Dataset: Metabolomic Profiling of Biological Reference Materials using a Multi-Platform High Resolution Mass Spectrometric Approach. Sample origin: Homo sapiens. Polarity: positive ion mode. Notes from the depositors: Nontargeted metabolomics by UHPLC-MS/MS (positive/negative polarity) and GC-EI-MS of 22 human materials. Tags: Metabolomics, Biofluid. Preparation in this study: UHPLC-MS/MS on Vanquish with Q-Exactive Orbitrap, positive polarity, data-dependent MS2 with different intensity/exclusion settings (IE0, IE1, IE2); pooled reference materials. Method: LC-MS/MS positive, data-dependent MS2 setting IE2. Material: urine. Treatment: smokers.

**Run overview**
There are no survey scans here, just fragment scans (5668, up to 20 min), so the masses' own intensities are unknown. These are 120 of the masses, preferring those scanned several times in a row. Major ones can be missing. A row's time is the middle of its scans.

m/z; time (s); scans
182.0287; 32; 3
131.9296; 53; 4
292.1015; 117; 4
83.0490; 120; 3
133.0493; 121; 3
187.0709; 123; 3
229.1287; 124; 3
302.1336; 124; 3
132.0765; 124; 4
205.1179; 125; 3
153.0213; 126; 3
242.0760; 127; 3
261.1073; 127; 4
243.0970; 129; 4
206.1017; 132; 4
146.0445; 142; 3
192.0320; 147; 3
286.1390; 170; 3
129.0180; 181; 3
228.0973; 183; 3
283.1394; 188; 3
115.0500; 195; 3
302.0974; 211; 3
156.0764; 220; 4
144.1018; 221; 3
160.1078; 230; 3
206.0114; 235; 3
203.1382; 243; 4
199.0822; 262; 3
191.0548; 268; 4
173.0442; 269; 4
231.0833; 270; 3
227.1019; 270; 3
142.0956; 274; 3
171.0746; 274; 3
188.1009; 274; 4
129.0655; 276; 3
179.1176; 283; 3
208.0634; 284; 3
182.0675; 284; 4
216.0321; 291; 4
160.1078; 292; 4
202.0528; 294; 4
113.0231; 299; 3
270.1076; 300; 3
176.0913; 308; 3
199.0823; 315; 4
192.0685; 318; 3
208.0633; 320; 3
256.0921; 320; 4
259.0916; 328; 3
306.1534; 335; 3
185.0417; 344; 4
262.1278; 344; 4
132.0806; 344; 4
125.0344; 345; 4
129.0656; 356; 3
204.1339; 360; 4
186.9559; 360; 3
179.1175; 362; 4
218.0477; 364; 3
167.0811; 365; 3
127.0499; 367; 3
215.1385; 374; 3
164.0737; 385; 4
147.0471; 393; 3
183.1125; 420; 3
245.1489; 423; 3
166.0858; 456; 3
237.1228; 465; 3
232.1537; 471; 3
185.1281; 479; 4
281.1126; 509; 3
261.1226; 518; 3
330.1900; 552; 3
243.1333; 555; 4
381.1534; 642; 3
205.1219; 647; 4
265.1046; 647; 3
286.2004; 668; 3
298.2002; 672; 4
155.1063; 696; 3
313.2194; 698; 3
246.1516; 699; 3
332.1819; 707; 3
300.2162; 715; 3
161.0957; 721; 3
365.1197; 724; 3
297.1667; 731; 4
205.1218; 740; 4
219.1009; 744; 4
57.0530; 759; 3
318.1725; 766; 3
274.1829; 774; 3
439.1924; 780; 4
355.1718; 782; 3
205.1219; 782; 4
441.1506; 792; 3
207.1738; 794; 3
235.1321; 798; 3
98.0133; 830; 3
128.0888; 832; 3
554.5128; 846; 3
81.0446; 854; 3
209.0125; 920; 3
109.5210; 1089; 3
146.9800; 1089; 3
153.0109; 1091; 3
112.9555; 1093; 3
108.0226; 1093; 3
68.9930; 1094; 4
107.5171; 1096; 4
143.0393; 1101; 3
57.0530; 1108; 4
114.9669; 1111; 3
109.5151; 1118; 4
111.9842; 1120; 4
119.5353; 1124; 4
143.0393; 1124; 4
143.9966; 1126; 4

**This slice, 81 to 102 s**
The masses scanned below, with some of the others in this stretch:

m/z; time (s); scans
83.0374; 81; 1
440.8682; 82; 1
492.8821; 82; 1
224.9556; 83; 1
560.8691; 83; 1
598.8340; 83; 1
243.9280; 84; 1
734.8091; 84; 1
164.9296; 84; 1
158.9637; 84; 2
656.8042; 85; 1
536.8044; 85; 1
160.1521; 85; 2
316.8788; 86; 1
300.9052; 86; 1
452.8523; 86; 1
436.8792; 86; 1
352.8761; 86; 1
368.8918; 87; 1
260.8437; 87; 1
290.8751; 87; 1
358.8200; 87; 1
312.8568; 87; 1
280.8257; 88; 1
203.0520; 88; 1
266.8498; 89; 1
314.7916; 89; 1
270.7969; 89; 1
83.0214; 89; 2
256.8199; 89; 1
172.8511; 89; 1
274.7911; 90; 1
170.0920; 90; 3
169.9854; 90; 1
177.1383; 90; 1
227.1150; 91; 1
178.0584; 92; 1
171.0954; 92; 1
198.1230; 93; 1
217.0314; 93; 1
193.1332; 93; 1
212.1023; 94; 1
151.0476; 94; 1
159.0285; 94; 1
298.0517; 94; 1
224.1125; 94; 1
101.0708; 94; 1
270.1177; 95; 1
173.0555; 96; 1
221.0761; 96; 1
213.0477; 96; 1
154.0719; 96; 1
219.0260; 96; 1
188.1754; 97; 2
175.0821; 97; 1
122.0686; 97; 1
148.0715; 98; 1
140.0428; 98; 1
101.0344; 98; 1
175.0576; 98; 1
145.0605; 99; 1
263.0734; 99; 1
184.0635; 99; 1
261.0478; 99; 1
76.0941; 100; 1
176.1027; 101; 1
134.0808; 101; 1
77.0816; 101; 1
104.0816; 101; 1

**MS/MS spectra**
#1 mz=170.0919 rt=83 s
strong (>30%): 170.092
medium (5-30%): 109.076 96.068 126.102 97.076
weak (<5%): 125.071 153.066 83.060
Neutral formula C7H11N3O2 ([M+H]+); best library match 3-methylhistidine, SMILES O=C(O)C(N)Cc1cncn1C. The spectrum does not separate it from 1-Methyl-L-histidine (Cn1cnc(CC(N)C(=O)O)c1).
Annotated peaks: m/z 170.092 C7H12N3O2+ (precursor); m/z 153.066 C7H9N2O2+ (loss of NH3); m/z 126.102 C6H12N3+ (loss of CO2); m/z 125.071 C6H9N2O+ (loss of CH3NO); m/z 109.076 C6H9N2+ (loss of CH3NO2); m/z 97.076 C5H9N2+ (loss of C2H3NO2); m/z 83.060 C4H7N2+ (loss of C3H5NO2)

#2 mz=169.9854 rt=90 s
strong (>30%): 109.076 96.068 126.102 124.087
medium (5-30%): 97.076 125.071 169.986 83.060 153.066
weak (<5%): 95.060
Formula: undetermined. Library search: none.

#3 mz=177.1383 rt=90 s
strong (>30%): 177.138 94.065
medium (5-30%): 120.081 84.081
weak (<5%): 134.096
The ion is C11H17N2+.
Annotated peaks: m/z 177.138 C11H17N2+ (precursor); m/z 134.096 C9H12N+ (loss of C2H5N); m/z 120.081 C8H10N+ (loss of C3H7N); m/z 94.065 C6H8N+ (loss of C5H9N); m/z 84.081 C5H10N+ (loss of C6H7N)
Structure candidates, most likely first: N-Methylnicotinium, CN1CCCC1c1ccc[n+](C)c1 as [M]+: 20%; Methylnicotine, Cc1ccc(C2CCCN2C)cn1 as [M+H]+: 6%; none of these: 74%

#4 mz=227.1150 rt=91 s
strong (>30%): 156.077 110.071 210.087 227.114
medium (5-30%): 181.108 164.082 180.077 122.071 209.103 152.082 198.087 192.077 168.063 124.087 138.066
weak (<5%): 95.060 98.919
Best ion formula, uncertain: C9H20KN2O2+. This ion alone may not settle the call.

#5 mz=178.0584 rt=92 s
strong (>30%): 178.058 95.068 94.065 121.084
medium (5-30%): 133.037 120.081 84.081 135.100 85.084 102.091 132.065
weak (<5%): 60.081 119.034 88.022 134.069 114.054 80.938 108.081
The ion is C6H9N3NaO2+. A better scan would help confirm this.

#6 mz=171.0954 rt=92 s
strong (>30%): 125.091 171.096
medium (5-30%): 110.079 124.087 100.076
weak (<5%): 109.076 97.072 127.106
The ion is C7H12N3O2+. The selected precursor is its M+1 isotope peak.

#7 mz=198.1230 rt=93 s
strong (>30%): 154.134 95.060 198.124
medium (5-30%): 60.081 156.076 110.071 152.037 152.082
The ion is C9H16N3O2+.
Annotated peaks: m/z 198.124 C9H16N3O2+ (precursor); m/z 156.076 C6H10N3O2+ (loss of C3H6); m/z 154.134 C8H16N3+ (loss of CO2); m/z 152.082 C7H10N3O+ (loss of C2H6O); m/z 110.071 C5H8N3+ (loss of C4H8O2); m/z 95.060 C5H7N2+; m/z 60.081 C3H10N+
Structure candidates for C9H15N3O2 [M+H]+, most likely first: Hercynine, C[N+](C)(C)C(Cc1cnc[nH]1)C(=O)[O-]: 36%; CC(CC(=O)O)NCCc1c[nH]cn1: 3%; none of these: 61%

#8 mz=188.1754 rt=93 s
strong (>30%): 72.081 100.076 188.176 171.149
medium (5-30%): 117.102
Likely N8-Acetylspermidine, CC(=O)NCCCCNCCCN or a close isomer (C9H21N3O, [M+H]+).
Annotated peaks: m/z 188.176 C9H22N3O+ (precursor); m/z 171.149 C9H19N2O+ (loss of NH3); m/z 117.102 C5H13N2O+ (loss of C4H9N); m/z 100.076 C5H10NO+ (loss of C4H12N2); m/z 72.081 C4H10N+

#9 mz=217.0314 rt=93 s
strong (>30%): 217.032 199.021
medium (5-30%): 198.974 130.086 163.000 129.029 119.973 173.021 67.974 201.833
Tentatively Glucuronic acid, O=C(O)C1OC(O)C(O)C(O)C1O or a related isomer (C6H10O7, [M+Na]+).

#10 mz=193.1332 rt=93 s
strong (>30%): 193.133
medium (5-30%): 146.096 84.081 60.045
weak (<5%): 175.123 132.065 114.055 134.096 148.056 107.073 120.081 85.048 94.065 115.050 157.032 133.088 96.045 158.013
Likely formula C11H16N2O ([M+H]+, ion C11H17N2O+).
Annotated peaks: m/z 193.133 C11H17N2O+ (precursor); m/z 175.123 C11H15N2+ (loss of H2O); m/z 146.096 C10H12N+ (loss of CH5NO); m/z 134.096 C9H12N+ (loss of C2H5NO); m/z 120.081 C8H10N+ (loss of C3H7NO); m/z 107.073 C7H9N+•; m/z 96.045 C5H6NO+ (loss of C6H11N); m/z 94.065 C6H8N+ (loss of C5H9NO); m/z 84.081 C5H10N+; m/z 60.045 C2H6NO+
Structure candidates for C11H16N2O [M+H]+, most likely first: Cc1cncc(C2CCC[N+]2(C)[O-])c1: 13%; (6-piperidin-2-yl-2-pyridinyl)methanol, OCc1cccc(C2CCCCN2)n1: 10%; Cc1ncccc1C1CCC[N+]1(C)[O-] (in silico): 3%; none of these: 74%

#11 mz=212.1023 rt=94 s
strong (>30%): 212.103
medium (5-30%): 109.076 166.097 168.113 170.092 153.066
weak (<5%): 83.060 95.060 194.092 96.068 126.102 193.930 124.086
Tentatively N-Acetyl-3-methylhistidine, CC(=O)NC(Cc1cncn1C)C(=O)O (C9H13N3O3, [M+H]+).
Annotated peaks: m/z 212.103 C9H14N3O3+ (precursor); m/z 194.092 C9H12N3O2+ (loss of H2O); m/z 170.092 C7H12N3O2+ (loss of C2H2O); m/z 168.113 C8H14N3O+ (loss of CO2); m/z 166.097 C8H12N3O+ (loss of CH2O2); m/z 153.066 C7H9N2O2+ (loss of C2H5NO); m/z 126.102 C6H12N3+ (loss of C3H2O3); m/z 124.086 C6H10N3+ (loss of C3H4O3); m/z 109.076 C6H9N2+; m/z 95.060 C5H7N2+; m/z 83.060 C4H7N2+
Structure candidates for C9H13N3O3 [M+H]+, most likely first: N-Acetyl-3-methylhistidine, CC(=O)NC(Cc1cncn1C)C(=O)O: 70%; N-Acetyl-1-methyl-histidine, CC(=O)NC(Cc1cn(C)cn1)C(=O)O: 7%; none of these: 23%

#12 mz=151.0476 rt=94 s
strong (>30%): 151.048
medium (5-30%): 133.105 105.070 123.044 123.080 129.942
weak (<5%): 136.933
The ion is C5H8N2NaO2+. This ion alone may not settle the call.

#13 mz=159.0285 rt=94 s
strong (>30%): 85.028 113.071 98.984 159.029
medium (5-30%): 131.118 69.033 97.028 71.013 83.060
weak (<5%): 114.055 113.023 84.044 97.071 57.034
The ion is C6H7O5+. This ion alone may not settle the call.
Annotated peaks: m/z 159.029 C6H7O5+ (precursor); m/z 113.023 C5H5O3+ (loss of CH2O2); m/z 97.028 C5H5O2+ (loss of CH2O3); m/z 85.028 C4H5O2+ (loss of C2H2O3); m/z 71.013 C3H3O2+ (loss of C3H4O3); m/z 69.033 C4H5O+ (loss of C2H2O4)

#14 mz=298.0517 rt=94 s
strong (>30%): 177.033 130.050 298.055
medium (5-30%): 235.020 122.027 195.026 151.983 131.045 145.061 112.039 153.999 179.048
Likely Cystinylglycine, NC(CSSCC(N)C(=O)NCC(=O)O)C(=O)O or a close isomer (C8H15N3O5S2, [M+H]+). Class: Carboxylic acids and derivatives.
Annotated peaks: m/z 298.055 C8H16N3O5S2+ (precursor); m/z 235.020 C7H11N2O3S2+ (loss of CH5NO2); m/z 195.026 C5H11N2O2S2+; m/z 179.048 C5H11N2O3S+; m/z 177.033 C5H9N2O3S+; m/z 153.999 C3H8NO2S2+; m/z 151.983 C3H6NO2S2+; m/z 145.061 C5H9N2O3+; m/z 131.045 C4H7N2O3+; m/z 130.050 C5H8NO3+; m/z 122.027 C3H8NO2S+; m/z 112.039 C5H6NO2+

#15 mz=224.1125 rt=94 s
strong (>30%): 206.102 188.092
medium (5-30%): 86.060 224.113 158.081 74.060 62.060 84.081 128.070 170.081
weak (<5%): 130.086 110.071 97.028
Likely formula C8H17NO6 ([M+H]+, ion C8H18NO6+).
Annotated peaks: m/z 224.113 C8H18NO6+ (precursor); m/z 206.102 C8H16NO5+ (loss of H2O); m/z 188.092 C8H14NO4+ (loss of 2 H2O); m/z 170.081 C8H12NO3+ (loss of 3 H2O); m/z 158.081 C7H12NO3+; m/z 130.086 C6H12NO2+ (loss of C2H6O4); m/z 128.070 C6H10NO2+; m/z 86.060 C4H8NO+; m/z 84.081 C5H10N+; m/z 74.060 C3H8NO+; m/z 62.060 C2H8NO+
Structure candidates for C8H17NO6 [M+H]+, most likely first: O=CC(NCCO)C(O)C(O)C(O)CO (in silico): 12%; 3-(2-hydroxyethylamino)-6-(hydroxymethyl)oxane-2,4,5-triol, OCCNC1C(O)OC(CO)C(O)C1O: 7%; OCCNCC1OC(O)(CO)C(O)C1O: 4%; none of these: 77%

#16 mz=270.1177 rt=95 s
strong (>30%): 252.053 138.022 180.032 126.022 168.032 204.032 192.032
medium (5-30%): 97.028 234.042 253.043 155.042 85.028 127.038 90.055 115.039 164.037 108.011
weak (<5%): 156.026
Small ions: 97.028 C5H5O2+, 90.055 C3H8NO2+. Formula: undetermined. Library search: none.

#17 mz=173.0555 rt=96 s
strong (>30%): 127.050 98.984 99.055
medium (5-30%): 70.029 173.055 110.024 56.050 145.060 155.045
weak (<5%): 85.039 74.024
The ion is C6H9N2O4+.
Annotated peaks: m/z 173.055 C6H9N2O4+ (precursor); m/z 155.045 C6H7N2O3+ (loss of H2O); m/z 145.060 C5H9N2O3+ (loss of CO); m/z 127.050 C5H7N2O2+ (loss of CH2O2); m/z 110.024 C5H4NO2+ (loss of CH5NO2); m/z 99.055 C4H7N2O+ (loss of C2H2O3); m/z 70.029 C3H4NO+; m/z 56.050 C3H6N+

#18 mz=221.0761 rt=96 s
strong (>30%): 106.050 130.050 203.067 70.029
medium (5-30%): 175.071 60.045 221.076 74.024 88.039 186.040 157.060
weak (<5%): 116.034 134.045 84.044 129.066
Likely formula C7H12N2O6 ([M+H]+, ion C7H13N2O6+).
Annotated peaks: m/z 221.076 C7H13N2O6+ (precursor); m/z 203.067 C7H11N2O5+ (loss of H2O); m/z 186.040 C7H8NO5+ (loss of H2O + NH3); m/z 175.071 C6H11N2O4+ (loss of CH2O2); m/z 157.060 C6H9N2O3+ (loss of CH2O2 + H2O); m/z 134.045 C4H8NO4+ (loss of C3H5NO2); m/z 130.050 C5H8NO3+ (loss of C2H5NO3); m/z 116.034 C4H6NO3+; m/z 106.050 C3H8NO3+; m/z 88.039 C3H6NO2+; m/z 74.024 C2H4NO2+; m/z 70.029 C3H4NO+; m/z 60.045 C2H6NO+
Structure candidates for C7H12N2O6 [M+H]+, most likely first: beta-Aspartylserine, NC(CC(=O)NC(CO)C(=O)O)C(=O)O: 37%; Asp-Ser, NC(CC(=O)O)C(=O)NC(CO)C(=O)O: 4%; none of these: 59%

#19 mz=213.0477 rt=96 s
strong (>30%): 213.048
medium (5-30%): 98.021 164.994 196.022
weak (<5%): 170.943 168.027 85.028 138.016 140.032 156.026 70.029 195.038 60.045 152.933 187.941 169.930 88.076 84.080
Likely formula C6H10N2O5 ([M+Na]+, ion C6H10N2NaO5+).
Annotated peaks: m/z 213.048 C6H10N2NaO5+ (precursor); m/z 196.022 C6H7NNaO5+ (loss of NH3); m/z 195.038 C6H8N2NaO4+ (loss of H2O); m/z 168.027 C5H7NNaO4+ (loss of CH3NO); m/z 156.026 C4H7NNaO4+ (loss of C2H3NO); m/z 140.032 C4H7NNaO3+ (loss of C2H3NO2); m/z 138.016 C4H5NNaO3+ (loss of C2H5NO2); m/z 98.021 C2H5NNaO2+; m/z 88.076 C4H10NO+; m/z 85.028 C4H5O2+; m/z 70.029 C3H4NO+; m/z 60.045 C2H6NO+
Structure candidates for C6H10N2O5 [M+Na]+, most likely first: H-ASP(GLY-OH)-OH, NC(CC(=O)NCC(=O)O)C(=O)O: 47%; NC(CC(=O)O)C(=O)NCC(=O)O: 4%; none of these: 49%

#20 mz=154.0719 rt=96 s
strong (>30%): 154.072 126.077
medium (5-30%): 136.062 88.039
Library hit: Nc1ncnc(N)c1NC=O; C5H7N5O; [M+H]+.
Annotated peaks: m/z 154.072 C5H8N5O+ (precursor); m/z 136.062 C5H6N5+ (loss of H2O)

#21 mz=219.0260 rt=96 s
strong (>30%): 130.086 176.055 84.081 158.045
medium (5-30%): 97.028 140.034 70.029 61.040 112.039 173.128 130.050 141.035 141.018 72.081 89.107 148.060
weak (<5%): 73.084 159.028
Small ions: 141.018 C6H5O4+, 140.034 C6H6NO3+, 130.050 C5H8NO3+, 112.039 C5H6NO2+, 97.028 C5H5O2+, 70.029 C3H4NO+. Formula: undetermined. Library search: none.

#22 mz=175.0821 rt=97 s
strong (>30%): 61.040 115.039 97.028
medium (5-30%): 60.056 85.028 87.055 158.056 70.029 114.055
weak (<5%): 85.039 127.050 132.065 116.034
Best ion formula, uncertain: C5H11N4O3+. Class: Carboxylic acids and derivatives.
Annotated peaks: m/z 158.056 C5H8N3O3+ (loss of NH3); m/z 87.055 C3H7N2O+ (loss of C2H4N2O2); m/z 85.039 C3H5N2O+ (loss of C2H6N2O2); m/z 70.029 C3H4NO+
Structure candidates for C5H10N4O3 [M+H]+, most likely first: N=C(N)NC(=O)CC(N)C(=O)O (in silico): 5%; N=C(N)NC(CC(N)=O)C(=O)O (in silico): 5%; none of these: 90%

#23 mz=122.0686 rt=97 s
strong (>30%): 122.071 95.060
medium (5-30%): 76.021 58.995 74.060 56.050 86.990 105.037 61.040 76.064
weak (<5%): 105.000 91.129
Small ions: 74.060 C3H8NO+, 56.050 C3H6N+. Formula: undetermined. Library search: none.

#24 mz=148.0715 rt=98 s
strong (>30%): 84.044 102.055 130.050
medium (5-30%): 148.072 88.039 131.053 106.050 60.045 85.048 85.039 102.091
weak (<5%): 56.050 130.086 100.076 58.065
Likely formula C4H9N3O3 ([M+H]+, ion C4H10N3O3+).

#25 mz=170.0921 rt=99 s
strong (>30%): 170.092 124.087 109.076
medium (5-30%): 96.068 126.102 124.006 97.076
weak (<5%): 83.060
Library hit: 3-methylhistidine; C7H11N3O2; [M+H]+; Cn1cncc1CC(N)C(=O)O. Alternative with the same formula: 1-Methyl-L-histidine (Cn1cnc(CC(N)C(=O)O)c1).
Annotated peaks: m/z 170.092 C7H12N3O2+ (precursor); m/z 126.102 C6H12N3+ (loss of CO2); m/z 124.087 C6H10N3+ (loss of CH2O2); m/z 109.076 C6H9N2+ (loss of CH3NO2); m/z 97.076 C5H9N2+ (loss of C2H3NO2); m/z 83.060 C4H7N2+ (loss of C3H5NO2)

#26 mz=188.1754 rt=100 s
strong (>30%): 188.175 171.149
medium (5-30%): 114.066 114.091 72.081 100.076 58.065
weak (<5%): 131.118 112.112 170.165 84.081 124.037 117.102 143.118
Neutral formula C9H21N3O ([M+H]+); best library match N8-Acetylspermidine, SMILES CC(O)=NCCCCNCCCN.
Annotated peaks: m/z 188.175 C9H22N3O+ (precursor); m/z 171.149 C9H19N2O+ (loss of NH3); m/z 170.165 C9H20N3+ (loss of H2O); m/z 143.118 C7H15N2O+ (loss of C2H7N); m/z 131.118 C6H15N2O+ (piece *NCCCCN=C(C)O); m/z 114.091 C6H12NO+ (piece *CCCCN=C(C)O); m/z 112.112 C7H14N+ (loss of C2H8N2O); m/z 100.076 C5H10NO+ (piece *CCCN=C(C)O); m/z 84.081 C5H10N+; m/z 72.081 C4H10N+; m/z 58.065 C3H8N+

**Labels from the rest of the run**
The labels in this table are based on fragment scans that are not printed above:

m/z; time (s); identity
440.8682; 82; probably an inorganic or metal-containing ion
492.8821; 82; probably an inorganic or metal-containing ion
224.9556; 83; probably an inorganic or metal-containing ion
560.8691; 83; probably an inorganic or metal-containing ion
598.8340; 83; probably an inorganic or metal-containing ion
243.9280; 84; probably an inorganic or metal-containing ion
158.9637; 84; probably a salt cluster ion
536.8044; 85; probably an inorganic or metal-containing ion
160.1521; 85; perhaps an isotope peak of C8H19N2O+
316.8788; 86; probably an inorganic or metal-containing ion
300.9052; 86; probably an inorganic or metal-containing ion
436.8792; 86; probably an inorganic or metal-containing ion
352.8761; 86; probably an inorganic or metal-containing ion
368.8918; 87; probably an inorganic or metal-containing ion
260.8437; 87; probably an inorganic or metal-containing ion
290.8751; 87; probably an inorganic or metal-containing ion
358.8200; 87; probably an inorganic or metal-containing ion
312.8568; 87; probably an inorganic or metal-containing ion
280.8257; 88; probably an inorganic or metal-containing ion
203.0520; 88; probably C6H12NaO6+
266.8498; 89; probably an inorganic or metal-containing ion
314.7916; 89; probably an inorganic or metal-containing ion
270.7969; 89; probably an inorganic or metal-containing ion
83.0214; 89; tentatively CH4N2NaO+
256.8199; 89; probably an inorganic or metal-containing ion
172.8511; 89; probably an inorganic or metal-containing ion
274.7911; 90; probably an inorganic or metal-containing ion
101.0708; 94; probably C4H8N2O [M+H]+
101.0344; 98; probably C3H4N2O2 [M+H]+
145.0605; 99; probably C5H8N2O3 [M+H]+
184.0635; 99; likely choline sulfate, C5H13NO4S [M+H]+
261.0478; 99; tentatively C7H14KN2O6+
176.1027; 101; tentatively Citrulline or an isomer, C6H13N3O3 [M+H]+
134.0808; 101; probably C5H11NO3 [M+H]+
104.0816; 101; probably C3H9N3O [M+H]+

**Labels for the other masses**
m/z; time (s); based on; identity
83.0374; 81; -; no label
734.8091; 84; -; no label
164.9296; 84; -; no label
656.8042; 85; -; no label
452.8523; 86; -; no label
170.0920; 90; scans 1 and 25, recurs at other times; putatively 3-methylhistidine or an isomer, C7H11N3O2 [M+H]+ (perhaps background, or a peak's tail)
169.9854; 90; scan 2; no label
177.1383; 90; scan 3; C11H17N2+
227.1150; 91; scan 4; tentatively C9H20KN2O2+
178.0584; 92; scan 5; probably C6H9N3NaO2+
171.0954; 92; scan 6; perhaps an isotope peak of C7H12N3O2+
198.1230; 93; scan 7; C9H16N3O2+
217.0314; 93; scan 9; tentatively Glucuronic acid or an isomer, C6H10O7 [M+Na]+
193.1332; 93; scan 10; probably C11H16N2O [M+H]+
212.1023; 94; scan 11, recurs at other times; tentatively N-Acetyl-3-methylhistidine, C9H13N3O3 [M+H]+ (perhaps background, or a peak's tail)
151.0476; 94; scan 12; probably C5H8N2NaO2+
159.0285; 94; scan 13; probably C6H7O5+
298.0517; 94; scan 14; likely Cystinylglycine or an isomer, C8H15N3O5S2 [M+H]+
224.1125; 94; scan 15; probably C8H17NO6 [M+H]+
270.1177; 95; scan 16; no label
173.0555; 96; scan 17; C6H9N2O4+
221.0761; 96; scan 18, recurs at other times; probably C7H12N2O6 [M+H]+ (perhaps background, or a peak's tail)
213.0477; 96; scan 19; probably C6H10N2O5 [M+Na]+
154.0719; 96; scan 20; putatively Nc1ncnc(N)c1NC=O, C5H7N5O [M+H]+
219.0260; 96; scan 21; no label
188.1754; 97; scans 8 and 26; likely N8-Acetylspermidine or an isomer, C9H21N3O [M+H]+
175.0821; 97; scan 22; tentatively C5H11N4O3+
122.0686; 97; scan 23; no label
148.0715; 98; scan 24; probably C4H9N3O3 [M+H]+
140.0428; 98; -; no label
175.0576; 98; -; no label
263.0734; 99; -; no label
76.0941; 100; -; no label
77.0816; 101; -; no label